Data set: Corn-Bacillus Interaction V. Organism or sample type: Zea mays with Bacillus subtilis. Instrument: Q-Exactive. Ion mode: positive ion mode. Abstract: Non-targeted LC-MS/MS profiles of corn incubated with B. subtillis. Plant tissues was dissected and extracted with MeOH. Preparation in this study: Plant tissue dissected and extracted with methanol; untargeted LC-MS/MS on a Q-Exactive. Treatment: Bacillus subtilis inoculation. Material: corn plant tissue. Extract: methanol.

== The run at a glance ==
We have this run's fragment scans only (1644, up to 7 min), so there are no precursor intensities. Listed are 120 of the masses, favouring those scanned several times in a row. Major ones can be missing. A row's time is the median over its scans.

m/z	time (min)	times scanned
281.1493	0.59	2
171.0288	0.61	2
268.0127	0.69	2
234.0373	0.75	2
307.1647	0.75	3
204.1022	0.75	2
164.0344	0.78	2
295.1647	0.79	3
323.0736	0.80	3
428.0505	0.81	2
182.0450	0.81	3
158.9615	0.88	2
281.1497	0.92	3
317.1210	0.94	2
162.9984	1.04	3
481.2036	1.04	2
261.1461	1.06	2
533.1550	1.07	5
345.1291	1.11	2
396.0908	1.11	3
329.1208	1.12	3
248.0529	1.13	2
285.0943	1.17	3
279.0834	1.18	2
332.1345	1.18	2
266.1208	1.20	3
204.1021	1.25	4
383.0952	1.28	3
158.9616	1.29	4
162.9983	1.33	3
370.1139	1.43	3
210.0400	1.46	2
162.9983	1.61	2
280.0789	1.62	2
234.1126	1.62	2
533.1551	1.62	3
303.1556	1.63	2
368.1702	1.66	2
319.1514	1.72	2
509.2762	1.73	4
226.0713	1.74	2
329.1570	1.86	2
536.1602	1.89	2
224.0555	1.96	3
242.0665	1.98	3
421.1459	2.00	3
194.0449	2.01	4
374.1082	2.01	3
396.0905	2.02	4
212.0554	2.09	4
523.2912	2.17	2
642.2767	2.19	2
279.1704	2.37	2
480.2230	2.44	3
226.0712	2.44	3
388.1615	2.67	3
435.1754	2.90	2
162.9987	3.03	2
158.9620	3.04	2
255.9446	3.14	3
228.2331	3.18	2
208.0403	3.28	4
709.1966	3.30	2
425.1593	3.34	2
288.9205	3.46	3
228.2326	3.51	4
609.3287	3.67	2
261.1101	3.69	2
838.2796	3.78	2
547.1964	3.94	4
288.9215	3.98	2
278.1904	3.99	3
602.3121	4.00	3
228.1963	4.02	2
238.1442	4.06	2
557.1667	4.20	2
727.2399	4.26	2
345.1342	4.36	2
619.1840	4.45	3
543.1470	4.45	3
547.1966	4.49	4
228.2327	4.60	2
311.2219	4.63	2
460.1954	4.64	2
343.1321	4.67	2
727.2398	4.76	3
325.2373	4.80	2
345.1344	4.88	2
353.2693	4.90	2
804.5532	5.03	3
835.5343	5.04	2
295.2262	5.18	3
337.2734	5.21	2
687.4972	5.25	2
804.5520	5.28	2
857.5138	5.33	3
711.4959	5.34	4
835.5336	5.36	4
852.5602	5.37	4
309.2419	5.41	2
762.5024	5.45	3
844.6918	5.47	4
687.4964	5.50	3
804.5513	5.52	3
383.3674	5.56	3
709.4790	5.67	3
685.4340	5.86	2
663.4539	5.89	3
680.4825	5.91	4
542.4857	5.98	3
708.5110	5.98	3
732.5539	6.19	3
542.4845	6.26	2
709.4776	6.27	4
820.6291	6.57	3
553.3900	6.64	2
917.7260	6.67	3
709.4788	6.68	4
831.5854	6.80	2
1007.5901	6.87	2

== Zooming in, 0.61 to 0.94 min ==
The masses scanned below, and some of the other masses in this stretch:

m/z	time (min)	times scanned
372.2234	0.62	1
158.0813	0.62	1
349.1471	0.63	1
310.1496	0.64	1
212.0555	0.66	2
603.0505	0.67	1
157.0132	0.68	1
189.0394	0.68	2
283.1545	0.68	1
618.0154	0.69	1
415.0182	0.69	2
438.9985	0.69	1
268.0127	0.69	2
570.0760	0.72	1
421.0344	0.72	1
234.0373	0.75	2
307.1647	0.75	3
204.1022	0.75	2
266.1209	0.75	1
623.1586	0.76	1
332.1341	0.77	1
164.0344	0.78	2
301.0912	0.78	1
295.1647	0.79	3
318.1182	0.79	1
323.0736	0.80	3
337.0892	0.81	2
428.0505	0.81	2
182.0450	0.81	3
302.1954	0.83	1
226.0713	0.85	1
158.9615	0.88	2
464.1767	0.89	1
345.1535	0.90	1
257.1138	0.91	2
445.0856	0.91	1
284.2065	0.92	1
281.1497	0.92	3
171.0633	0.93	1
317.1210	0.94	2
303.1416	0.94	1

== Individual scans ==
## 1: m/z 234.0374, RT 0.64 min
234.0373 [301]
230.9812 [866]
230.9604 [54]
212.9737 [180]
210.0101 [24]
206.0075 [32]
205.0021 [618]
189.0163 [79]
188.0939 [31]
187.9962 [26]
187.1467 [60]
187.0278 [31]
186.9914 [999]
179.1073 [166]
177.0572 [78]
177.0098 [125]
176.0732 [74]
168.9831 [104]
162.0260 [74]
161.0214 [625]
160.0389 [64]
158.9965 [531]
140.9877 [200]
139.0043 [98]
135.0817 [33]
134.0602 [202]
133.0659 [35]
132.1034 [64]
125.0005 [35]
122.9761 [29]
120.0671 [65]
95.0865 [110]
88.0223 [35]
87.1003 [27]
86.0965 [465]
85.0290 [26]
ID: Ion formula C9H9NNaO5+; adduct and structure open. This ion alone may not settle the call. Much of the strong signal is not assigned to this ion.

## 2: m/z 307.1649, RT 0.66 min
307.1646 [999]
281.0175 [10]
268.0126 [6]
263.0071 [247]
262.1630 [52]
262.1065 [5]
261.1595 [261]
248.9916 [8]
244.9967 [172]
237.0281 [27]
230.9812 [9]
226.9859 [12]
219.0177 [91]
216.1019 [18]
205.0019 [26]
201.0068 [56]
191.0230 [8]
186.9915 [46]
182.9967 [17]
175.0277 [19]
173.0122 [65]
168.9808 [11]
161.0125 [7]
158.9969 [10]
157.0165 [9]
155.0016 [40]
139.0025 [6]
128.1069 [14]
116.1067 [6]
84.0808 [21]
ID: Likely calcium adduct ion: CaC10H27N4O4+.

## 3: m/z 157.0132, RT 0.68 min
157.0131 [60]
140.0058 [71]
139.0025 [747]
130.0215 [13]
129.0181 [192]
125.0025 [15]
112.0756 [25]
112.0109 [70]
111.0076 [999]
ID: Ion formula C6H5O5+; adduct and structure open.
Peak assignments:
111.0076 C5H3O3+ (loss of CH2O2)
129.0181 C5H5O4+ (loss of CO)
157.0131 C6H5O5+ precursor

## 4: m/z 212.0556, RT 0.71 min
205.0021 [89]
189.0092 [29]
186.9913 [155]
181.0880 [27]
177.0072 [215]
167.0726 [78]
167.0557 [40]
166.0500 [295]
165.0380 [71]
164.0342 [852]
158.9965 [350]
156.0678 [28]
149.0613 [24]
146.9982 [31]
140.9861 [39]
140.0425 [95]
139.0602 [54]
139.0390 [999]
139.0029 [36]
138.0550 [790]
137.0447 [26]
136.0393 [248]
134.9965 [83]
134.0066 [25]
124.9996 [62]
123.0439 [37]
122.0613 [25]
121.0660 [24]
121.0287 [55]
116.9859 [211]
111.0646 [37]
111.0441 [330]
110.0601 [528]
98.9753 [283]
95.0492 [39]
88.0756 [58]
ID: Tentatively DIMBOA, COc1ccc2c(c1)OC(O)C(=O)N2O (C9H9NO5, [M+H]+).
Ranked candidates for C9H9NO5 [M+H]+:
0.67 DIMBOA, COc1ccc2c(c1)OC(O)C(=O)N2O
0.03 2,5-dihydroxy-7-methoxy-4H-1,4-benzoxazin-3-one, COc1cc(O)c2c(c1)OC(O)C(=O)N2
0.30 other
Peak assignments:
110.0601 C6H8NO+
111.0441 C6H7O2+
121.0287 C7H5O2+ (loss of C2H5NO3)
136.0393 C7H6NO2+ (loss of C2H4O3)
138.0550 C7H8NO2+ (loss of C2H2O3)
139.0390 C7H7O3+ (loss of C2H3NO2)
164.0342 C8H6NO3+ (loss of CH4O2)
166.0500 C8H8NO3+ (loss of CH2O2)

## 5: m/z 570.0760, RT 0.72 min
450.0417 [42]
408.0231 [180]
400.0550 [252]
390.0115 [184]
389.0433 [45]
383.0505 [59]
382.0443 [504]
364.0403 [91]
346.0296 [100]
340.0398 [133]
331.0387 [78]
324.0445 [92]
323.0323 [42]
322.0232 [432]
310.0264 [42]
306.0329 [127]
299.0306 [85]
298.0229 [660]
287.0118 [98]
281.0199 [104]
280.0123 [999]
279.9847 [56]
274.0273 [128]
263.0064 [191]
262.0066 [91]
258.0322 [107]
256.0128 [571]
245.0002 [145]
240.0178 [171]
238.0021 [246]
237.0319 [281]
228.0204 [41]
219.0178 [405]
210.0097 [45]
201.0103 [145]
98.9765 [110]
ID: Losses from the precursor: C6H10O5 to 408.0231, C6H12O6 to 390.0115.

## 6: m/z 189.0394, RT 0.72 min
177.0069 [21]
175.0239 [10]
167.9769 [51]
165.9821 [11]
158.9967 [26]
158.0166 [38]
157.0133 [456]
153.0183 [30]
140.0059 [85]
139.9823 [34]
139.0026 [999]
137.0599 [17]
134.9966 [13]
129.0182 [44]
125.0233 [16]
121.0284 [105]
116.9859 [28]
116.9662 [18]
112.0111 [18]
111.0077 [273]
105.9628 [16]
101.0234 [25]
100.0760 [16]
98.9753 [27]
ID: C7H9O6+; most likely C7H8O6 as [M+H]+. No structure assigned. Likely class: Carboxylic acids and derivatives.
Ranked candidates for C7H8O6 [M+H]+:
0.21 2-(methoxycarbonylmethyl)but-2-enedioic acid, COC(=O)CC(=CC(=O)O)C(=O)O
0.10 3-(methoxycarbonyl)pent-2-enedioic acid, COC(=O)C(=CC(=O)O)CC(=O)O
0.69 other
Peak assignments:
111.0077 C5H3O3+ (loss of C2H6O3)
129.0182 C5H5O4+ (loss of C2H4O2)
157.0133 C6H5O5+ (loss of CH4O)

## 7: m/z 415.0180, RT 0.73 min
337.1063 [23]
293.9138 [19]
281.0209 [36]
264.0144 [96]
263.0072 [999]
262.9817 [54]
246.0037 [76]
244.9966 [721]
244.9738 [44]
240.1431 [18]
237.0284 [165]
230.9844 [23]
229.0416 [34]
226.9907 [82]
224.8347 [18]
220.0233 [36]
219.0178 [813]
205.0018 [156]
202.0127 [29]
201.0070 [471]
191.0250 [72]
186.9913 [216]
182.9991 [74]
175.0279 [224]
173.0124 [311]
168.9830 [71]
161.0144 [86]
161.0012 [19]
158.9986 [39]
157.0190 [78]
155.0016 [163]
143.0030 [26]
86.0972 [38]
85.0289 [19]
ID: Reads as metal adduct ion.

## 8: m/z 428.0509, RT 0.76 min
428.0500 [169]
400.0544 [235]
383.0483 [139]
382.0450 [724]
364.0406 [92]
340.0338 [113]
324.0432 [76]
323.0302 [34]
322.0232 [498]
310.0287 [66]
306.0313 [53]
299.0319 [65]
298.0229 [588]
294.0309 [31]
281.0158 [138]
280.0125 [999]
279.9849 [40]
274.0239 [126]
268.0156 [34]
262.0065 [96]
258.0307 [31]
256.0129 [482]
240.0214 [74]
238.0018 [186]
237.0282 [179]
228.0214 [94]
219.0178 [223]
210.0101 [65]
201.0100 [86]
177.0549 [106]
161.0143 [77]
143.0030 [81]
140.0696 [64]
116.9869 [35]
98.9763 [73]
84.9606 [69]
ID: Reads as metal adduct ion.

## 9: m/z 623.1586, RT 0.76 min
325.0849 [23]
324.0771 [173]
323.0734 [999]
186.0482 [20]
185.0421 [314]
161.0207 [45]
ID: Ion formula C26H32NaO16+; adduct and structure open. Likely class: Organooxygen compounds.
Peak assignments:
161.0207 C7H6NaO3+
185.0421 C6H10NaO5+
323.0734 C13H16NaO8+

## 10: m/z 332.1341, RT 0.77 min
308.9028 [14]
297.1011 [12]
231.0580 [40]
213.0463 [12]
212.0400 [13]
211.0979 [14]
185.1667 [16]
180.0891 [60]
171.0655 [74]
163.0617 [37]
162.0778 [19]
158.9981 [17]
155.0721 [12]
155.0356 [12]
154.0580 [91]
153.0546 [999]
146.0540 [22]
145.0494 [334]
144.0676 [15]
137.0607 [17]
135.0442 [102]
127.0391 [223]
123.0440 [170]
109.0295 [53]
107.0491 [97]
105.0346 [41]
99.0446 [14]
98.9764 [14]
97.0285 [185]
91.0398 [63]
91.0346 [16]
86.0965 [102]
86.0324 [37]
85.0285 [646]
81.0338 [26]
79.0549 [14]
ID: C14H22NO8+; most likely C14H18O8 as [M+NH4]+. No structure assigned.
Peak assignments:
85.0285 C4H5O2+
91.0398 C3H7O3+
97.0285 C5H5O2+
107.0491 C7H7O+
123.0440 C7H7O2+
127.0391 C6H7O3+
135.0442 C8H7O2+
145.0494 C6H9O4+
153.0546 C8H9O3+
171.0655 C8H11O4+

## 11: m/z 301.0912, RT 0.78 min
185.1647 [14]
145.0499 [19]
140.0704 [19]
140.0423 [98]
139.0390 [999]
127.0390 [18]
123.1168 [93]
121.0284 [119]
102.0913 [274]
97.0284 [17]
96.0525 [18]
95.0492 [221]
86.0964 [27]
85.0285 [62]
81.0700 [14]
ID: C13H17O8+; most likely C13H16O8 as [M+H]+. No structure assigned. Likely class: Organooxygen compounds.
Ranked candidates for C13H16O8 [M+H]+:
0.10 Benzoic acid + 1O, O-Hex, O=C(O)c1ccc(OC2OC(CO)C(O)C(O)C2O)cc1
0.09 1-(4-Hydroxybenzoyl)glucose, O=C(OC1OC(CO)C(O)C(O)C1O)c1ccc(O)cc1
0.81 other
Peak assignments:
85.0285 C4H5O2+
95.0492 C6H7O+
121.0284 C7H5O2+
123.1168 C9H15+
139.0390 C7H7O3+

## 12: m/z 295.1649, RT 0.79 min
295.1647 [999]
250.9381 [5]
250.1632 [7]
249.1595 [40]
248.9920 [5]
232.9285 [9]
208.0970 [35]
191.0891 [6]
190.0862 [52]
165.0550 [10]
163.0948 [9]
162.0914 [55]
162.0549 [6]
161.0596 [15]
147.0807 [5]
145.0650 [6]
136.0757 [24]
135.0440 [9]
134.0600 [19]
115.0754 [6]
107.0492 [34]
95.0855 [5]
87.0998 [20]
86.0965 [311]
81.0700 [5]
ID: Best ion formula, uncertain: C15H23N2O4+.
Ranked candidates for C15H22N2O4 [M+H]+:
0.15 H-Leu-Tyr-OH, CC(C)CC(N)C(=O)NC(Cc1ccc(O)cc1)C(=O)O
0.05 Ile-Tyr, CCC(C)C(N)C(=O)NC(Cc1ccc(O)cc1)C(=O)O
0.80 other
Peak assignments:
86.0965 C5H12N+
107.0492 C7H7O+
134.0600 C8H8NO+
136.0757 C8H10NO+
161.0596 C10H9O2+
162.0914 C10H12NO+
190.0862 C11H12NO2+
208.0970 C11H14NO3+ (loss of C4H9NO)
249.1595 C14H21N2O2+ (loss of CH2O2)
295.1647 C15H23N2O4+ precursor

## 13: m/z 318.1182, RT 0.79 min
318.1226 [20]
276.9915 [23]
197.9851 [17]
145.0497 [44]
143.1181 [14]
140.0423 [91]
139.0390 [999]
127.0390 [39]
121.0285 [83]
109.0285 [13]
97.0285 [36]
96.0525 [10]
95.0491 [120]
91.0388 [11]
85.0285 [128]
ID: Appears at about the same time as scan 11, and the two masses fit one molecule, C13H16O8, as [M+H]+ there and [M+NH4]+ here. Tentatively Benzoic acid + 1O, O-Hex, O=C(O)c1ccc(OC2OC(CO)C(O)C(O)C2O)cc1 or a related isomer (C13H16O8, [M+NH4]+).
Ranked candidates for C13H16O8 [M+NH4]+:
0.14 Benzoic acid + 1O, O-Hex, O=C(O)c1ccc(OC2OC(CO)C(O)C(O)C2O)cc1
0.04 glucosyl salicylate, O=C(OC1OC(CO)C(O)C(O)C1O)c1ccccc1O
0.04 1-(4-Hydroxybenzoyl)glucose, O=C(OC1OC(CO)C(O)C(O)C1O)c1ccc(O)cc1
0.78 other
Peak assignments:
85.0285 C4H5O2+
95.0491 C6H7O+
121.0285 C7H5O2+
139.0390 C7H7O3+
145.0497 C6H9O4+

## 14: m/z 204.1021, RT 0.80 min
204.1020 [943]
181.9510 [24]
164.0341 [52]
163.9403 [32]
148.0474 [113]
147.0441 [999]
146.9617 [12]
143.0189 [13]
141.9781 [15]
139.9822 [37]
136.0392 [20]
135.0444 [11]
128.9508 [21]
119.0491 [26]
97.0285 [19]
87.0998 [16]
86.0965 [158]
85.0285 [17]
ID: Ion formula C12H14NO2+; adduct and structure open.
Peak assignments:
147.0441 C9H7O2+ (loss of C3H7N)
204.1020 C12H14NO2+ precursor

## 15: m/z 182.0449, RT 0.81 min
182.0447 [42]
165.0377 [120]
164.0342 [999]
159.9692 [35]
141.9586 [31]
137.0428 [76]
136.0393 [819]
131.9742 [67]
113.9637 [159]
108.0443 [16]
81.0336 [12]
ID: Ion formula C8H8NO4+; adduct and structure open.
Peak assignments:
136.0393 C7H6NO2+ (loss of CH2O2)
164.0342 C8H6NO3+ (loss of H2O)
182.0447 C8H8NO4+ precursor

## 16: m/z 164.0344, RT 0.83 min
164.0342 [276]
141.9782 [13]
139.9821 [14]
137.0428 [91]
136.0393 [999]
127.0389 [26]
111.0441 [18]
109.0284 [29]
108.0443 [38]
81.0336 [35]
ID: Ion formula C8H6NO3+; adduct and structure open.
Ranked candidates for C8H5NO3 [M+H]+:
0.24 6-hydroxy-1,3-benzoxazole-2-carbaldehyde, O=Cc1nc2ccc(O)cc2o1
0.12 5-hydroxy-1,3-benzoxazole-2-carbaldehyde, O=Cc1nc2cc(O)ccc2o1
0.64 other
Peak assignments:
136.0393 C7H6NO2+ (loss of CO)
164.0342 C8H6NO3+ precursor

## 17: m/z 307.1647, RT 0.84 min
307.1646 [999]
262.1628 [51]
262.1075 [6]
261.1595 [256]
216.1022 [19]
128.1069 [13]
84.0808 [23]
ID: Best ion formula, uncertain: C16H23N2O4+. This scan alone may not settle the call.
Peak assignments:
84.0808 C5H10N+
128.1069 C7H14NO+
216.1022 C13H14NO2+ (loss of C3H9NO2)
261.1595 C15H21N2O2+ (loss of CH2O2)
307.1646 C16H23N2O4+ precursor

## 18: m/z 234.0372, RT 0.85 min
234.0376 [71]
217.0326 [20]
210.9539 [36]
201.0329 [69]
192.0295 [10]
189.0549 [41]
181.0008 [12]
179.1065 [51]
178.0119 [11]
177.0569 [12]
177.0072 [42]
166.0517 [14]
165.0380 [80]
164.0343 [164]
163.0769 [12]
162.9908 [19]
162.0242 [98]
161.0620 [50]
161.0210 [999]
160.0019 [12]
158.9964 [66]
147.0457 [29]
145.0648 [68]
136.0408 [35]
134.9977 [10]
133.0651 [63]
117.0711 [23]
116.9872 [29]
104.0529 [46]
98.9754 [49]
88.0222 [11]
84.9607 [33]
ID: Comes out with scan 4, and together they fit one molecule, C9H9NO5, as [M+H]+ there and [M+Na]+ here. So this ion is probably C9H9NNaO5+.
Peak assignments:
161.0210 C7H6NaO3+ (loss of C2H3NO2)
164.0343 C8H6NO3+ (loss of CH3NaO2)
234.0376 C9H9NNaO5+ precursor

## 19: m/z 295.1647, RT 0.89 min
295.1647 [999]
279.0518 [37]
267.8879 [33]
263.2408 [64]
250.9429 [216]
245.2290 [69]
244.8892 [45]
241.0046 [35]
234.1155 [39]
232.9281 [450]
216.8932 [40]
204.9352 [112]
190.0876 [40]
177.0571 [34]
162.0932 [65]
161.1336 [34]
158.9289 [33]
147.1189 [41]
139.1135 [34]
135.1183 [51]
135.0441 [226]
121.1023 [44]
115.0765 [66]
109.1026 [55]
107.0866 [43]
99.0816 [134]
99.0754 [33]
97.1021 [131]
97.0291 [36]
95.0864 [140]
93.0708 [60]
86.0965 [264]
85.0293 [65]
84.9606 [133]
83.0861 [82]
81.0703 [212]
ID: Best ion formula, uncertain: C15H23N2O4+. This scan alone may not settle the call.

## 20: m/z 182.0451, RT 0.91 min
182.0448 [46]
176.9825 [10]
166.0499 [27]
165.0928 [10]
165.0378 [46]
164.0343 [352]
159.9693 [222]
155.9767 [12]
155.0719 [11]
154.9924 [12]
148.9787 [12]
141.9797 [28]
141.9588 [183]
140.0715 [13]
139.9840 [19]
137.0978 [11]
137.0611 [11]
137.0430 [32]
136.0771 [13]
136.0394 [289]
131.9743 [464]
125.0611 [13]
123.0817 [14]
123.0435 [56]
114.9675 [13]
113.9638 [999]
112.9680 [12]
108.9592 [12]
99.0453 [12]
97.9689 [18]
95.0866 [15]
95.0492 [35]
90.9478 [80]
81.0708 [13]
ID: Ion formula C8H8NO4+; adduct and structure open. This scan alone may not settle the call. Much of the strong signal is not assigned to this ion.

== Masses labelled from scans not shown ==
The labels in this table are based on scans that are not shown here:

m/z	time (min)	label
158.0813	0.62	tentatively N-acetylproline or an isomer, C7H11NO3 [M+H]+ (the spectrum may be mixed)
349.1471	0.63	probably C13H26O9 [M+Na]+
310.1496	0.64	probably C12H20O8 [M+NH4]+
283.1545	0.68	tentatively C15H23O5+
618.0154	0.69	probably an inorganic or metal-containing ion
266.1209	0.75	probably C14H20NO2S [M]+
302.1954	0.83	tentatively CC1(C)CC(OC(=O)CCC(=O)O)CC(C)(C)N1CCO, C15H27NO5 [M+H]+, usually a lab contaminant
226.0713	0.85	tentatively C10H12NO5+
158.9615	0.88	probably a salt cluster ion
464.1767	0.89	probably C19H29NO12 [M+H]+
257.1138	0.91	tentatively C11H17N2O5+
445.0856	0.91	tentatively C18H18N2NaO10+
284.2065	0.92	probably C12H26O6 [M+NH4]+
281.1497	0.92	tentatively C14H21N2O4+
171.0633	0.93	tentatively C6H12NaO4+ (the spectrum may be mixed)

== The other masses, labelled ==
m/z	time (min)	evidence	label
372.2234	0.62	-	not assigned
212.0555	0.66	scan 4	tentatively DIMBOA, C9H9NO5 [M+H]+
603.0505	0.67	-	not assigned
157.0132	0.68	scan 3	C6H5O5+
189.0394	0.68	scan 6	probably C7H8O6 [M+H]+
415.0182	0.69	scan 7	probably a metal adduct ion
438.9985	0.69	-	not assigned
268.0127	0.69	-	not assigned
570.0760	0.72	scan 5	not assigned
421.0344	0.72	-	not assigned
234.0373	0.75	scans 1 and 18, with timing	probably [M+Na]+ of the molecule that gives 212.0555 (tentatively DIMBOA)
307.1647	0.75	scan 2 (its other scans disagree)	probably a calcium adduct ion
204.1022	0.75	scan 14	C12H14NO2+
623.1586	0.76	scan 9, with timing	probably [2M+Na]+ of the molecule that gives 318.1182 (tentatively Benzoic acid + 1O, O-Hex or an isomer)
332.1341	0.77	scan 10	probably C14H18O8 [M+NH4]+
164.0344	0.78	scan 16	C8H6NO3+
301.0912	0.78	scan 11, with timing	probably [M+H]+ of the molecule that gives 318.1182 (tentatively Benzoic acid + 1O, O-Hex or an isomer)
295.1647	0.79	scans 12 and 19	tentatively C15H23N2O4+
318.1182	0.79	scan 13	tentatively Benzoic acid + 1O, O-Hex or an isomer, C13H16O8 [M+NH4]+
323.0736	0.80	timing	probably [M+Na]+ of the molecule that gives 318.1182 (tentatively Benzoic acid + 1O, O-Hex or an isomer)
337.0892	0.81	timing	probably [M+Na]+ of the molecule that gives 332.1341 (C14H18O8)
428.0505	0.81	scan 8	probably a metal adduct ion
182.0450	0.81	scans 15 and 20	C8H8NO4+
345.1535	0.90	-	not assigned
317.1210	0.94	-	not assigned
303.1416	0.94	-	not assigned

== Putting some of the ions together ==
- At 0.66 min, 2 masses probably come from one molecule, tentatively DIMBOA (C9H9NO5): 212.0555 [M+H]+ and 234.0373 [M+Na]+.
- At 0.77 min, 2 masses probably come from one molecule, C14H18O8: 332.1341 [M+NH4]+ and 337.0892 [M+Na]+.
- At 0.79 min, 4 masses probably come from one molecule, tentatively Benzoic acid + 1O, O-Hex or an isomer (C13H16O8): 318.1182 [M+NH4]+, 301.0912 [M+H]+, 323.0736 [M+Na]+ and 623.1586 [2M+Na]+.